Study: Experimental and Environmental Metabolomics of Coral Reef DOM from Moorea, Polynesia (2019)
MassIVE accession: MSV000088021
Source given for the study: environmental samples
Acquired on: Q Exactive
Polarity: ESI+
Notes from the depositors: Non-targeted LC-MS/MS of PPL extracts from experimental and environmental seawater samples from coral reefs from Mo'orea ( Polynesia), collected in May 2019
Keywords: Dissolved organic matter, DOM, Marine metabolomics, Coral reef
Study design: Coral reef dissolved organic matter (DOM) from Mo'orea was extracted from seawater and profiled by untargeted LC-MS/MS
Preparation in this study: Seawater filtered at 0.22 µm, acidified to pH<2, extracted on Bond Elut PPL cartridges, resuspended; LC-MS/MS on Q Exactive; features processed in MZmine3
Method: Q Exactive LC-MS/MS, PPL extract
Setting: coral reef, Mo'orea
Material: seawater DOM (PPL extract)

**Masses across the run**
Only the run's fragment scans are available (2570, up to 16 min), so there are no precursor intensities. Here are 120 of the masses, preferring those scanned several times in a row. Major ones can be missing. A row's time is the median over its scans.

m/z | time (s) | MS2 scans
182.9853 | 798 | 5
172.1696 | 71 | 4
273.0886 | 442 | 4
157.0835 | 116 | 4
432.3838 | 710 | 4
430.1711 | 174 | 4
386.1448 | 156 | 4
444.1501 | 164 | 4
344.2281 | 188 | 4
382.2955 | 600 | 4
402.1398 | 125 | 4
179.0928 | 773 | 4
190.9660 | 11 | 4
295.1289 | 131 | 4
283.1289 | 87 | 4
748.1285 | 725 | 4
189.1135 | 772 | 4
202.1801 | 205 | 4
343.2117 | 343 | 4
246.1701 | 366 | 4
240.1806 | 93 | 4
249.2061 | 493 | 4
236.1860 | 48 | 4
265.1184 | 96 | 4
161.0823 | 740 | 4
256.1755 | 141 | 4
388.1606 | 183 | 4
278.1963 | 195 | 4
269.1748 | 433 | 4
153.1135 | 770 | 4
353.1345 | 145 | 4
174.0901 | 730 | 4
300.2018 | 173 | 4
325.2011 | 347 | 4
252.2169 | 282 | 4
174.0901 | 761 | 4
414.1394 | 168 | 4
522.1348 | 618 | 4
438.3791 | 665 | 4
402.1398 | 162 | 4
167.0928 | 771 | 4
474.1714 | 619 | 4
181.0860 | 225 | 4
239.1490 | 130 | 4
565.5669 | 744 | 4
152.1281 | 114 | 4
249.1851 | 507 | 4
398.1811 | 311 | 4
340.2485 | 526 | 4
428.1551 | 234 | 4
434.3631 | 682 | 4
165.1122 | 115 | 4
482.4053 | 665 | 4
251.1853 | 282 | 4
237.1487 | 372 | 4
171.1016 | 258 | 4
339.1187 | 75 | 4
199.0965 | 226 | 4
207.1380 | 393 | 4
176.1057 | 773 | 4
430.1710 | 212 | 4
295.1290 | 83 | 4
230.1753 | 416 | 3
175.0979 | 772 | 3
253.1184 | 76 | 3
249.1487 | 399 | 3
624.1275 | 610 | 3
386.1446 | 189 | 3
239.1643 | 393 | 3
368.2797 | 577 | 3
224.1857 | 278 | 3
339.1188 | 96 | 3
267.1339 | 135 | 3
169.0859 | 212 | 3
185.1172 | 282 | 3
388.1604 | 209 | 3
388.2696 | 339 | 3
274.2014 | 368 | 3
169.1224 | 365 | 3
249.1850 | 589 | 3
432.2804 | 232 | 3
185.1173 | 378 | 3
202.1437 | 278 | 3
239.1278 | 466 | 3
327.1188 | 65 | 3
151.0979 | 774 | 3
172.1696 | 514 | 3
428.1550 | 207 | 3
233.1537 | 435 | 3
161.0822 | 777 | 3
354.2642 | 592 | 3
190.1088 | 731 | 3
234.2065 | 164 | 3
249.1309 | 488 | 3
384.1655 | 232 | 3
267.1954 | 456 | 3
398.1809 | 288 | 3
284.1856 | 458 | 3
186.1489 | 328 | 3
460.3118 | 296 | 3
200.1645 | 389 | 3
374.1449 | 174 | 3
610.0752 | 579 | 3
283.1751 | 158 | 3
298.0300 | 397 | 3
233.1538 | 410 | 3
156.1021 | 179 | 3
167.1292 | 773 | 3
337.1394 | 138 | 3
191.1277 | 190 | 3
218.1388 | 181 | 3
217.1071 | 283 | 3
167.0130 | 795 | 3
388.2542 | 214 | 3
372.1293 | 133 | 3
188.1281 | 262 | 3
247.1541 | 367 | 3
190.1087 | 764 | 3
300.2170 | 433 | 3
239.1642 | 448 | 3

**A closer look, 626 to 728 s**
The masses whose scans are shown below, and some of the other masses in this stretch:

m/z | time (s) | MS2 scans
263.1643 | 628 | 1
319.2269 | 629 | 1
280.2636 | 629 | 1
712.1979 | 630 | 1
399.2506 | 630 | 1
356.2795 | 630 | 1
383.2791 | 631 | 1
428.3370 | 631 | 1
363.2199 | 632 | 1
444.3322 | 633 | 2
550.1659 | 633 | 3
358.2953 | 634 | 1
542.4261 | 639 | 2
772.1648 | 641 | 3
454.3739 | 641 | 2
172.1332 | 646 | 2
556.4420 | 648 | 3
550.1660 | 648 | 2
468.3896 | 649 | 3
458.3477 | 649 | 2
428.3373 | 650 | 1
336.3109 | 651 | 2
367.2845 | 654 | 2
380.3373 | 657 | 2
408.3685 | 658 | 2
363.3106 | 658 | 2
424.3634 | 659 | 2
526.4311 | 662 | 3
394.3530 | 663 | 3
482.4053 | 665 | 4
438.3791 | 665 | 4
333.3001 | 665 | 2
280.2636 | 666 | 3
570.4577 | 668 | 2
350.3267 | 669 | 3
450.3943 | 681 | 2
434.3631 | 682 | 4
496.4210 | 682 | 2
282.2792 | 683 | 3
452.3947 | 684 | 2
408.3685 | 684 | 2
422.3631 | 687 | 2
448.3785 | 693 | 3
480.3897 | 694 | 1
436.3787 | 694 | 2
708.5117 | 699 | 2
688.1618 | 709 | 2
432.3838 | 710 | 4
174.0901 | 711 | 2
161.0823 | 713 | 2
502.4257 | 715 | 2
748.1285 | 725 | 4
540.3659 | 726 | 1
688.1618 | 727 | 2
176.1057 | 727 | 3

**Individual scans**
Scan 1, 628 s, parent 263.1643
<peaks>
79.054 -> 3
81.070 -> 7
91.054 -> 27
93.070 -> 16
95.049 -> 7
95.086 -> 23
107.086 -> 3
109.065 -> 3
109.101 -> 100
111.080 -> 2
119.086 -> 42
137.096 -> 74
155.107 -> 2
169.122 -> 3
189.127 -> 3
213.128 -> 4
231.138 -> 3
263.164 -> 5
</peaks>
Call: The ion is C16H23O3+. Confidence 1.00.
Assigned peaks:
- m/z 81.070 C6H9+ (C10H14O3 lost)
- m/z 91.054 C7H7+ (C9H16O3 lost)
- m/z 93.070 C7H9+ (C9H14O3 lost)
- m/z 95.049 C6H7O+ (C10H16O2 lost)
- m/z 95.086 C7H11+ (C9H12O3 lost)
- m/z 109.101 C8H13+ (C8H10O3 lost)
- m/z 119.086 C9H11+ (C7H12O3 lost)
- m/z 137.096 C9H13O+ (C7H10O2 lost)
- m/z 263.164 precursor

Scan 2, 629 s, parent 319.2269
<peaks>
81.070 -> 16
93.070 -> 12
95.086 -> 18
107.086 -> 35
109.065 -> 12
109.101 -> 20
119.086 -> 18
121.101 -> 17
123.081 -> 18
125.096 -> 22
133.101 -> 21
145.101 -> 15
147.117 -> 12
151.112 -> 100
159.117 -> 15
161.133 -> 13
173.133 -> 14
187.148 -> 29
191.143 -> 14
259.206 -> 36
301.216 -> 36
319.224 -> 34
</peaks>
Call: The ion is C20H31O3+. Confidence 1.00.
Assigned peaks:
- m/z 81.070 C6H9+
- m/z 93.070 C7H9+
- m/z 95.086 C7H11+
- m/z 107.086 C8H11+
- m/z 109.065 C7H9O+
- m/z 109.101 C8H13+
- m/z 119.086 C9H11+
- m/z 123.081 C8H11O+ (C12H20O2 lost)
- m/z 125.096 C8H13O+ (C12H18O2 lost)
- m/z 133.101 C10H13+ (C10H18O3 lost)
- m/z 145.101 C11H13+ (C9H18O3 lost)
- m/z 147.117 C11H15+ (C9H16O3 lost)
- m/z 151.112 C10H15O+ (C10H16O2 lost)
- m/z 159.117 C12H15+ (C8H16O3 lost)
- m/z 161.133 C12H17+ (C8H14O3 lost)
- m/z 173.133 C13H17+ (C7H14O3 lost)
- m/z 187.148 C14H19+ (C6H12O3 lost)
- m/z 191.143 C13H19O+ (C7H12O2 lost)
- m/z 259.206 C18H27O+ (C2H4O2 lost)
- m/z 301.216 C20H29O2+ (H2O lost)
- m/z 319.224 precursor

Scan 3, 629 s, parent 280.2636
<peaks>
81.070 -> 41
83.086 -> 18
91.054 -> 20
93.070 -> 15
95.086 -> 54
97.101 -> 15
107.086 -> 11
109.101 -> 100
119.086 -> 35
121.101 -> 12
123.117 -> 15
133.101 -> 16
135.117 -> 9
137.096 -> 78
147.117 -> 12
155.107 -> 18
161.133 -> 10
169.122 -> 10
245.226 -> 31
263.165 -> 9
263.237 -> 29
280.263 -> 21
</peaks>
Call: The ion is C18H34NO+. Confidence 1.00. Class: Fatty Acyls.
Assigned peaks:
- m/z 81.070 C6H9+ (C12H25NO lost)
- m/z 83.086 C6H11+ (C12H23NO lost)
- m/z 91.054 C7H7+
- m/z 93.070 C7H9+ (C11H25NO lost)
- m/z 95.086 C7H11+ (C11H23NO lost)
- m/z 97.101 C7H13+ (C11H21NO lost)
- m/z 107.086 C8H11+ (C10H23NO lost)
- m/z 109.101 C8H13+ (C10H21NO lost)
- m/z 119.086 C9H11+
- m/z 123.117 C9H15+ (C9H19NO lost)
- m/z 133.101 C10H13+
- m/z 135.117 C10H15+ (C8H19NO lost)
- m/z 137.096 C9H13O+ (C9H21N lost)
- m/z 147.117 C11H15+
- m/z 245.226 C18H29+ (H2O + NH3 lost)
- m/z 263.237 C18H31O+ (NH3 lost)
- m/z 280.263 precursor

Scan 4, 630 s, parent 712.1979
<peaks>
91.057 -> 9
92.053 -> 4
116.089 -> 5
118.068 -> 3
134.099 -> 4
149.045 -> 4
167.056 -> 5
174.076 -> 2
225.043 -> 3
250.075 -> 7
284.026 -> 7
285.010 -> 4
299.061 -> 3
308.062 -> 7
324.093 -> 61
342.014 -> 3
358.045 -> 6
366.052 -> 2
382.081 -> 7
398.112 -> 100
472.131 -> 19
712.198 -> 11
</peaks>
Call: Formula candidates: C24H42NO21S+ 0.45. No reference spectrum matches.

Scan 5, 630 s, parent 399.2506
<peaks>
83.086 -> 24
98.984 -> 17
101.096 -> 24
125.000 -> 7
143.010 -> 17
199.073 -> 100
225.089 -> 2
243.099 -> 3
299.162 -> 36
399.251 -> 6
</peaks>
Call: Neutral formula C18H39O7P ([M+H]+); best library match Tri(butoxyethyl)phosphate, SMILES CCCCOCCOP(=O)(OCCOCCCC)OCCOCCCC. No standard was run, so an isomer is possible. Class: Organic acids and derivatives / Organic phosphoric acids and derivatives.
Assigned peaks:
- m/z 83.086 C6H11+
- m/z 98.984 H4O4P+
- m/z 101.096 C6H13O+
- m/z 125.000 C2H6O4P+
- m/z 143.010 C2H8O5P+
- m/z 199.073 C6H16O5P+
- m/z 225.089 C8H18O5P+ (C10H22O2 lost)
- m/z 243.099 C8H20O6P+ (C10H20O lost)
- m/z 299.162 C12H28O6P+ (C6H12O lost)
- m/z 399.251 precursor

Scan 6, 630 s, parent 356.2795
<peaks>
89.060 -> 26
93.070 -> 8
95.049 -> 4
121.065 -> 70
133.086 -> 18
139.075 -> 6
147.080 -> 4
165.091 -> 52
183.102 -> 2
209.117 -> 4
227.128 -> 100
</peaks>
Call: The ion is C20H38NO4+. Confidence 1.00. Class: Benzene and substituted derivatives.
Assigned peaks:
- m/z 93.070 C7H9+
- m/z 95.049 C6H7O+
- m/z 121.065 C8H9O+
- m/z 139.075 C8H11O2+
- m/z 147.080 C10H11O+
- m/z 165.091 C10H13O2+
- m/z 227.128 C12H19O4+ (C8H19N lost)

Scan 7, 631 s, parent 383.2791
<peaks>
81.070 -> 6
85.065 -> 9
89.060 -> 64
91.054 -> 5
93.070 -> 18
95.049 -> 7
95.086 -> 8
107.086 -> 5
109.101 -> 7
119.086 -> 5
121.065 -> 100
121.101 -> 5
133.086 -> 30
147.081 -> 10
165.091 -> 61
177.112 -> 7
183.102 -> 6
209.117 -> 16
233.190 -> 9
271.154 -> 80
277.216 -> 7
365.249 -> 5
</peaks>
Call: The ion is C22H39O5+. Confidence 1.00. Class: Benzene and substituted derivatives.
Assigned peaks:
- m/z 81.070 C6H9+
- m/z 85.065 C5H9O+
- m/z 91.054 C7H7+
- m/z 93.070 C7H9+
- m/z 95.049 C6H7O+
- m/z 95.086 C7H11+
- m/z 107.086 C8H11+
- m/z 109.101 C8H13+
- m/z 119.086 C9H11+
- m/z 121.065 C8H9O+
- m/z 147.081 C10H11O+
- m/z 165.091 C10H13O2+
- m/z 183.102 C10H15O3+
- m/z 209.117 C12H17O3+ (C10H22O2 lost)
- m/z 233.190 C16H25O+ (C6H14O4 lost)
- m/z 271.154 C14H23O5+ (C8H16 lost)
- m/z 277.216 C18H29O2+ (C4H10O3 lost)

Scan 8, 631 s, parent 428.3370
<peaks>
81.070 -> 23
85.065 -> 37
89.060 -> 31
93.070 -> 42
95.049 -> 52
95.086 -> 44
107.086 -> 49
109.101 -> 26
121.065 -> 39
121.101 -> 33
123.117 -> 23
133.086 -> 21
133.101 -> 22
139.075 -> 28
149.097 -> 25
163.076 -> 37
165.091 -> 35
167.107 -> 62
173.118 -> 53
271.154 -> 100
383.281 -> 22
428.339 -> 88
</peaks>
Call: Ion formula probably C24H46NO5+. Confidence 0.84.
Assigned peaks:
- m/z 81.070 C6H9+
- m/z 85.065 C5H9O+
- m/z 93.070 C7H9+
- m/z 95.049 C6H7O+
- m/z 95.086 C7H11+
- m/z 107.086 C8H11+
- m/z 109.101 C8H13+
- m/z 121.065 C8H9O+
- m/z 123.117 C9H15+
- m/z 133.101 C10H13+
- m/z 139.075 C8H11O2+
- m/z 149.097 C10H13O+
- m/z 163.076 C10H11O2+
- m/z 165.091 C10H13O2+
- m/z 167.107 C10H15O2+
- m/z 173.118 C9H17O3+
- m/z 271.154 C14H23O5+ (C10H23N lost)
- m/z 383.281 C22H39O5+ (C2H7N lost)
- m/z 428.339 precursor

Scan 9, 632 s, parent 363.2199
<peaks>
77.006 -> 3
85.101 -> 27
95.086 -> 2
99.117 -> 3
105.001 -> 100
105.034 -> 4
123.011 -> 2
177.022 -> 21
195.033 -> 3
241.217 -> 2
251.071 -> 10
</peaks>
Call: Ion C18H35O5S+, likely [M+H]+ of C18H34O5S; structure open. Confidence 0.97. Class: Carboxylic acids and derivatives.
Chance of each structure for C18H34O5S [M+H]+:
- CCCCCCCCCCCCOC(=O)CCS(=O)CCC(=O)O (in silico), p=0.12
- not listed, p=0.88
Assigned peaks:
- m/z 85.101 C6H13+
- m/z 105.001 C3H5O2S+
- m/z 177.022 C6H9O4S+ (C12H26O lost)

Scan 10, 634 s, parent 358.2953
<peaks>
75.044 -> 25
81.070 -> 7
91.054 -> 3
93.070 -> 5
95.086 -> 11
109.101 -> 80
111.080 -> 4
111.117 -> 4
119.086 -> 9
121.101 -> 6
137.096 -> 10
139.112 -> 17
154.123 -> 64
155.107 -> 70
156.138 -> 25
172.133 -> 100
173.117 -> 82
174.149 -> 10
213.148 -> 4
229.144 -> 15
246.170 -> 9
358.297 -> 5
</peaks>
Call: The ion is C20H40NO4+. Confidence 0.93.
Assigned peaks:
- m/z 75.044 C3H7O2+
- m/z 81.070 C6H9+
- m/z 93.070 C7H9+
- m/z 95.086 C7H11+
- m/z 109.101 C8H13+
- m/z 119.086 C9H11+
- m/z 137.096 C9H13O+
- m/z 139.112 C9H15O+
- m/z 154.123 C9H16NO+
- m/z 155.107 C9H15O2+
- m/z 156.138 C9H18NO+
- m/z 172.133 C9H18NO2+ (C11H22O2 lost)
- m/z 173.117 C9H17O3+ (C11H23NO lost)
- m/z 174.149 C9H20NO2+ (C11H20O2 lost)
- m/z 229.144 C12H21O4+ (C8H19N lost)
- m/z 246.170 C12H24NO4+ (C8H16 lost)
- m/z 358.297 precursor

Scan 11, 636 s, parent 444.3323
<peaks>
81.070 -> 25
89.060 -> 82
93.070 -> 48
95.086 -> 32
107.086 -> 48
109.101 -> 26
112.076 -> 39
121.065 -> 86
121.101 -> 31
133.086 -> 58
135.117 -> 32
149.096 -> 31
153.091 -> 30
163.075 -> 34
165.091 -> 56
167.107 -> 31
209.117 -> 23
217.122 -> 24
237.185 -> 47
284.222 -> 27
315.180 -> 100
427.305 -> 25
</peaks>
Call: Ion formula probably C24H46NO6+. Confidence 0.89.
Assigned peaks:
- m/z 81.070 C6H9+
- m/z 93.070 C7H9+
- m/z 95.086 C7H11+
- m/z 107.086 C8H11+
- m/z 109.101 C8H13+
- m/z 112.076 C6H10NO+
- m/z 121.065 C8H9O+
- m/z 135.117 C10H15+
- m/z 149.096 C10H13O+
- m/z 153.091 C9H13O2+
- m/z 163.075 C10H11O2+
- m/z 165.091 C10H13O2+
- m/z 167.107 C10H15O2+
- m/z 209.117 C12H17O3+
- m/z 217.122 C14H17O2+
- m/z 237.185 C15H25O2+
- m/z 284.222 C16H30NO3+ (C8H16O3 lost)
- m/z 315.180 C16H27O6+ (C8H19N lost)
- m/z 427.305 C24H43O6+ (NH3 lost)

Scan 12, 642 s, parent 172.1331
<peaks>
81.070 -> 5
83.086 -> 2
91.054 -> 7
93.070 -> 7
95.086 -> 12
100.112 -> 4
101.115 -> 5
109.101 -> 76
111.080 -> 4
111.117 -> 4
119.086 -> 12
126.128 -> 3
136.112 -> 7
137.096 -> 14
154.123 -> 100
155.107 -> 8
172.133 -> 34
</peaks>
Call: The ion is C9H18NO2+. Confidence 1.00.
Assigned peaks:
- m/z 81.070 C6H9+ (C3H9NO2 lost)
- m/z 91.054 C7H7+
- m/z 93.070 C7H9+
- m/z 95.086 C7H11+ (C2H7NO2 lost)
- m/z 109.101 C8H13+ (CH5NO2 lost)
- m/z 119.086 C9H11+ (2 H2O + NH3 lost)
- m/z 136.112 C9H14N+ (2 H2O lost)
- m/z 137.096 C9H13O+ (H2O + NH3 lost)
- m/z 154.123 C9H16NO+ (H2O lost)
- m/z 155.107 C9H15O2+ (NH3 lost)
- m/z 172.133 precursor

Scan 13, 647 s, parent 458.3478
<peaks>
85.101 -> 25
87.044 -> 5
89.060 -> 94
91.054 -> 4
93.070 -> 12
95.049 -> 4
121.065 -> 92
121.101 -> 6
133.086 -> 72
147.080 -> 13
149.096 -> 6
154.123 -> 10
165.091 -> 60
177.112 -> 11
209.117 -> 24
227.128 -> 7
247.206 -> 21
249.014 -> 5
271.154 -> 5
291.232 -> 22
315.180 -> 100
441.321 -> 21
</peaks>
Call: The ion is C25H48NO6+. Confidence 1.00. Class: Benzene and substituted derivatives.
Assigned peaks:
- m/z 85.101 C6H13+
- m/z 87.044 C4H7O2+
- m/z 91.054 C7H7+
- m/z 93.070 C7H9+
- m/z 121.065 C8H9O+
- m/z 147.080 C10H11O+
- m/z 149.096 C10H13O+
- m/z 154.123 C9H16NO+
- m/z 165.091 C10H13O2+
- m/z 209.117 C12H17O3+
- m/z 227.128 C12H19O4+
- m/z 247.206 C17H27O+
- m/z 271.154 C14H23O5+ (C11H25NO lost)
- m/z 315.180 C16H27O6+ (C9H21N lost)
- m/z 441.321 C25H45O6+ (NH3 lost)

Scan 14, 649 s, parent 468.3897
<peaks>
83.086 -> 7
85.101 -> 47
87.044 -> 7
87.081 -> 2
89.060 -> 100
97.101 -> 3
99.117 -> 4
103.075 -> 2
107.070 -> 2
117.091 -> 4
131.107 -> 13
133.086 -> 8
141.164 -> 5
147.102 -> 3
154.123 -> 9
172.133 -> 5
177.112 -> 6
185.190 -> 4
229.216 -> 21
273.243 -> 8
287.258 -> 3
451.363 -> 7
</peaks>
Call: Ion C24H54NO7+, likely [M+NH4]+ of C24H50O7; structure open. Confidence 0.99. Class: Organooxygen compounds.
Assigned peaks:
- m/z 83.086 C6H11+
- m/z 85.101 C6H13+
- m/z 87.044 C4H7O2+
- m/z 99.117 C7H15+
- m/z 117.091 C6H13O2+
- m/z 131.107 C7H15O2+
- m/z 141.164 C10H21+
- m/z 154.123 C9H16NO+
- m/z 172.133 C9H18NO2+
- m/z 229.216 C14H29O2+
- m/z 451.363 C24H51O7+ (NH3 lost)

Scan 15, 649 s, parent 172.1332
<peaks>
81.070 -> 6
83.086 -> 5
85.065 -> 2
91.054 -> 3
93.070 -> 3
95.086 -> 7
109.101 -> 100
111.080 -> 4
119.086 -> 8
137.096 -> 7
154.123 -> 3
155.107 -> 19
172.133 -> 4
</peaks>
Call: Ion C9H18NO2+, likely [M+NH4]+ of C9H14O2; structure open. Confidence 0.83.
Assigned peaks:
- m/z 81.070 C6H9+ (C3H9NO2 lost)
- m/z 83.086 C6H11+ (C3H7NO2 lost)
- m/z 95.086 C7H11+ (C2H7NO2 lost)
- m/z 109.101 C8H13+ (CH5NO2 lost)
- m/z 111.080 C7H11O+ (C2H7NO lost)
- m/z 119.086 C9H11+ (2 H2O + NH3 lost)
- m/z 137.096 C9H13O+ (H2O + NH3 lost)
- m/z 155.107 C9H15O2+ (NH3 lost)
- m/z 172.133 precursor

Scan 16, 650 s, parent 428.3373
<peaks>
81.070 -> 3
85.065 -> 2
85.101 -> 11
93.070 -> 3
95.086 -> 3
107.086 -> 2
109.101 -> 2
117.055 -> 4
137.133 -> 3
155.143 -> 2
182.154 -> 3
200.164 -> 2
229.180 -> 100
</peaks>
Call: Ion formula probably C24H46NO5+. Confidence 0.88.
Assigned peaks:
- m/z 85.101 C6H13+
- m/z 229.180 C13H25O3+ (C11H21NO2 lost)

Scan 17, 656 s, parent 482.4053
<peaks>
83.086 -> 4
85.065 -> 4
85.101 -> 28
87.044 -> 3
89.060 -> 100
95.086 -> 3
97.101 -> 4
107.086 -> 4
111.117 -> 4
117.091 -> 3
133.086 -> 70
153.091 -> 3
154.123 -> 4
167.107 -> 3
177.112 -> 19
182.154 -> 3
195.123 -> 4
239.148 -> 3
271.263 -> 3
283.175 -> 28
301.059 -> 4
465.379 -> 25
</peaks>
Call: Ion C25H56NO7+, likely [M+NH4]+ of C25H52O7; structure open. Confidence 0.97. Class: Organooxygen compounds.
Assigned peaks:
- m/z 85.101 C6H13+
- m/z 107.086 C8H11+
- m/z 111.117 C8H15+
- m/z 195.123 C8H19O5+
- m/z 283.175 C12H27O7+ (C13H29N lost)
- m/z 465.379 C25H53O7+ (NH3 lost)

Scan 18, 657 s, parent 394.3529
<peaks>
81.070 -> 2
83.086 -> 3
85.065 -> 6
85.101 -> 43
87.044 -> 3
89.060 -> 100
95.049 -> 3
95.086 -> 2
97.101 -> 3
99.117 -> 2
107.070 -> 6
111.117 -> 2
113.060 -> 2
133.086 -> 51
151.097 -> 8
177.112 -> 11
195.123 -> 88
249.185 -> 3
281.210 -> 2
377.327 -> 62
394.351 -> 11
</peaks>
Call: Ion C21H48NO5+, likely [M+NH4]+ of C21H44O5; structure open. Confidence 0.93. Class: Organooxygen compounds.
Chance of each structure for C21H44O5 [M+NH4]+:
- 2-[2-[2-(2-tridecoxyethoxy)ethoxy]ethoxy]ethanol, CCCCCCCCCCCCCOCCOCCOCCOCCO, p=0.13
- 2-[2-[2-(2-tridecan-7-yloxyethoxy)ethoxy]ethoxy]ethanol, CCCCCCC(CCCCCC)OCCOCCOCCOCCO, p=0.06
- CCCCCCCCCCCC(C)OCCOCCOCCOCCO (in silico), p=0.04
- not listed, p=0.77
Assigned peaks:
- m/z 85.065 C5H9O+
- m/z 85.101 C6H13+
- m/z 107.070 C4H11O3+
- m/z 151.097 C6H15O4+
- m/z 195.123 C8H19O5+ (C13H29N lost)
- m/z 377.327 C21H45O5+ (NH3 lost)
- m/z 394.351 precursor

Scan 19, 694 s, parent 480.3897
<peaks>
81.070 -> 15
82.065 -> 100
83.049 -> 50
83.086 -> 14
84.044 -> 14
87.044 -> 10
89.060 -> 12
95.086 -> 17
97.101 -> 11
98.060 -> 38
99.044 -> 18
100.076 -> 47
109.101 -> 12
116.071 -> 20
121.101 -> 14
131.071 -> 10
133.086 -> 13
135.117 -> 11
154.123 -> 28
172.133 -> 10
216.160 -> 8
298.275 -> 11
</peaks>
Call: The ion is C25H54NO7+. A better scan would help confirm this. Confidence 0.94.
Assigned peaks:
- m/z 81.070 C6H9+
- m/z 83.049 C5H7O+
- m/z 83.086 C6H11+
- m/z 87.044 C4H7O2+
- m/z 95.086 C7H11+
- m/z 97.101 C7H13+
- m/z 99.044 C5H7O2+
- m/z 109.101 C8H13+
- m/z 131.071 C6H11O3+
- m/z 135.117 C10H15+
- m/z 154.123 C9H16NO+
- m/z 172.133 C9H18NO2+
- m/z 216.160 C11H22NO3+

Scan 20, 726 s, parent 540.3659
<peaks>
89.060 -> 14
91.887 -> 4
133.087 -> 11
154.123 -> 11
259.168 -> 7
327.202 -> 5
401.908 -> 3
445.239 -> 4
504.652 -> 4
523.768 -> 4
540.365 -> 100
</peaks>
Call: Ion formula probably C28H55KNO6+. Another ion of the same compound would help confirm this. Confidence 0.64.
Assigned peaks:
- m/z 154.123 C9H16NO+
- m/z 540.365 precursor

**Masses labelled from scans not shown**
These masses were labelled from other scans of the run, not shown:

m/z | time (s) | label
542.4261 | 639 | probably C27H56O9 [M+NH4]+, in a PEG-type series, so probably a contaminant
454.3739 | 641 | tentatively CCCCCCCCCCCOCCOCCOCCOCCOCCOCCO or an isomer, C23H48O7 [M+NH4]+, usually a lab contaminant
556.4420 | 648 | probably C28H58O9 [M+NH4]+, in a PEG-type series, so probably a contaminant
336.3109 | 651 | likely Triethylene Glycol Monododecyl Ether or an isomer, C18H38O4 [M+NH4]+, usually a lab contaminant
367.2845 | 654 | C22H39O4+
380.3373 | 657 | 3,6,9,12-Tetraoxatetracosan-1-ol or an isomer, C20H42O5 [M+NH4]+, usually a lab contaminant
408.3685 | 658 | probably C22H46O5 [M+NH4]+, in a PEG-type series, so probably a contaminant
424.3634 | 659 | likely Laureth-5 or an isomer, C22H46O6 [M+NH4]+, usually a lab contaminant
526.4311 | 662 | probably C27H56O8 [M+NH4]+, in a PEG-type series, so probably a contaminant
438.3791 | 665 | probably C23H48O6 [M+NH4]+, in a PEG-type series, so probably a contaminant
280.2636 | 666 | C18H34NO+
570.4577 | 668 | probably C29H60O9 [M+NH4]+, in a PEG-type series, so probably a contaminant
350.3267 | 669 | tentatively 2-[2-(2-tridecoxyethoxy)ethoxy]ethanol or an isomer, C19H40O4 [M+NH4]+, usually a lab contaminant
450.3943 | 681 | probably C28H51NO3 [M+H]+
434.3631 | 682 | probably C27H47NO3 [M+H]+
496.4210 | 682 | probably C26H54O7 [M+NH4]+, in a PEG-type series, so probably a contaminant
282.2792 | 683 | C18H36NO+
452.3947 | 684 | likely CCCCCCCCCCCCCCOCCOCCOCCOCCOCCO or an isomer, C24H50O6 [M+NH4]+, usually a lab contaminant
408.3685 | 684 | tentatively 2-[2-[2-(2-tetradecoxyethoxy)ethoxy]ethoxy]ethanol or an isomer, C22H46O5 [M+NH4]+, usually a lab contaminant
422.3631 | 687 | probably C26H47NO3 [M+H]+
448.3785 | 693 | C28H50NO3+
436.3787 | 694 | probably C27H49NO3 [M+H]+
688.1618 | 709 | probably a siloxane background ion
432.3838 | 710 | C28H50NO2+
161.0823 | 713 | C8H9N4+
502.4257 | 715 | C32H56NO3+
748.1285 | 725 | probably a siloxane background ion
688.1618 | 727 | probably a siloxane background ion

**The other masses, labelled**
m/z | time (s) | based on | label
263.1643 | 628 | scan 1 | C16H23O3+
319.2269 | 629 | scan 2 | C20H31O3+
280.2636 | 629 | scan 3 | C18H34NO+
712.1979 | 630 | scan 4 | unassigned
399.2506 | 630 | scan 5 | putatively Tri(butoxyethyl)phosphate, C18H39O7P [M+H]+, usually a lab contaminant
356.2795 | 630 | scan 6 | C20H38NO4+, in a PEG-type series, so probably a contaminant
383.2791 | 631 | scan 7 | C22H39O5+
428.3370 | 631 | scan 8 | tentatively C24H46NO5+
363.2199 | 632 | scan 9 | probably C18H34O5S [M+H]+
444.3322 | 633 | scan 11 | tentatively C24H46NO6+, in a PEG-type series, so probably a contaminant
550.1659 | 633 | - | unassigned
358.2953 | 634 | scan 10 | C20H40NO4+
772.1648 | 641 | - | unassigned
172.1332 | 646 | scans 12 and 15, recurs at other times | probably C9H14O2 [M+NH4]+ (perhaps background, or a peak's tail)
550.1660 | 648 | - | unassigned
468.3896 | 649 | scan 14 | probably C24H50O7 [M+NH4]+, in a PEG-type series, so probably a contaminant
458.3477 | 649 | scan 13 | C25H48NO6+, in a PEG-type series, so probably a contaminant
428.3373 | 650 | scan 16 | tentatively C24H46NO5+
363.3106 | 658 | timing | probably [M+H]+ of the molecule that gives 380.3373 (3,6,9,12-Tetraoxatetracosan-1-ol or an isomer), usually a lab contaminant
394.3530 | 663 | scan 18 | probably C21H44O5 [M+NH4]+, in a PEG-type series, so probably a contaminant
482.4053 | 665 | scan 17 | probably C25H52O7 [M+NH4]+, in a PEG-type series, so probably a contaminant
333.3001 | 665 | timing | probably [M+H]+ of the molecule that gives 350.3267 (tentatively 2-[2-(2-tridecoxyethoxy)ethoxy]ethanol or an isomer), usually a lab contaminant
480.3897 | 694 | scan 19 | probably C25H54NO7+
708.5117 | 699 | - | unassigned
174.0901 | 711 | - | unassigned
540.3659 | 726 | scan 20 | tentatively C28H55KNO6+
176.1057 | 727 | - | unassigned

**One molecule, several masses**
- At 657 s, 2 masses probably come from one molecule, 3,6,9,12-Tetraoxatetracosan-1-ol or an isomer (C20H42O5), usually a lab contaminant: 380.3373 [M+NH4]+ and 363.3106 [M+H]+.
- At 669 s, 2 masses probably come from one molecule, tentatively 2-[2-(2-tridecoxyethoxy)ethoxy]ethanol or an isomer (C19H40O4), usually a lab contaminant: 350.3267 [M+NH4]+ and 333.3001 [M+H]+.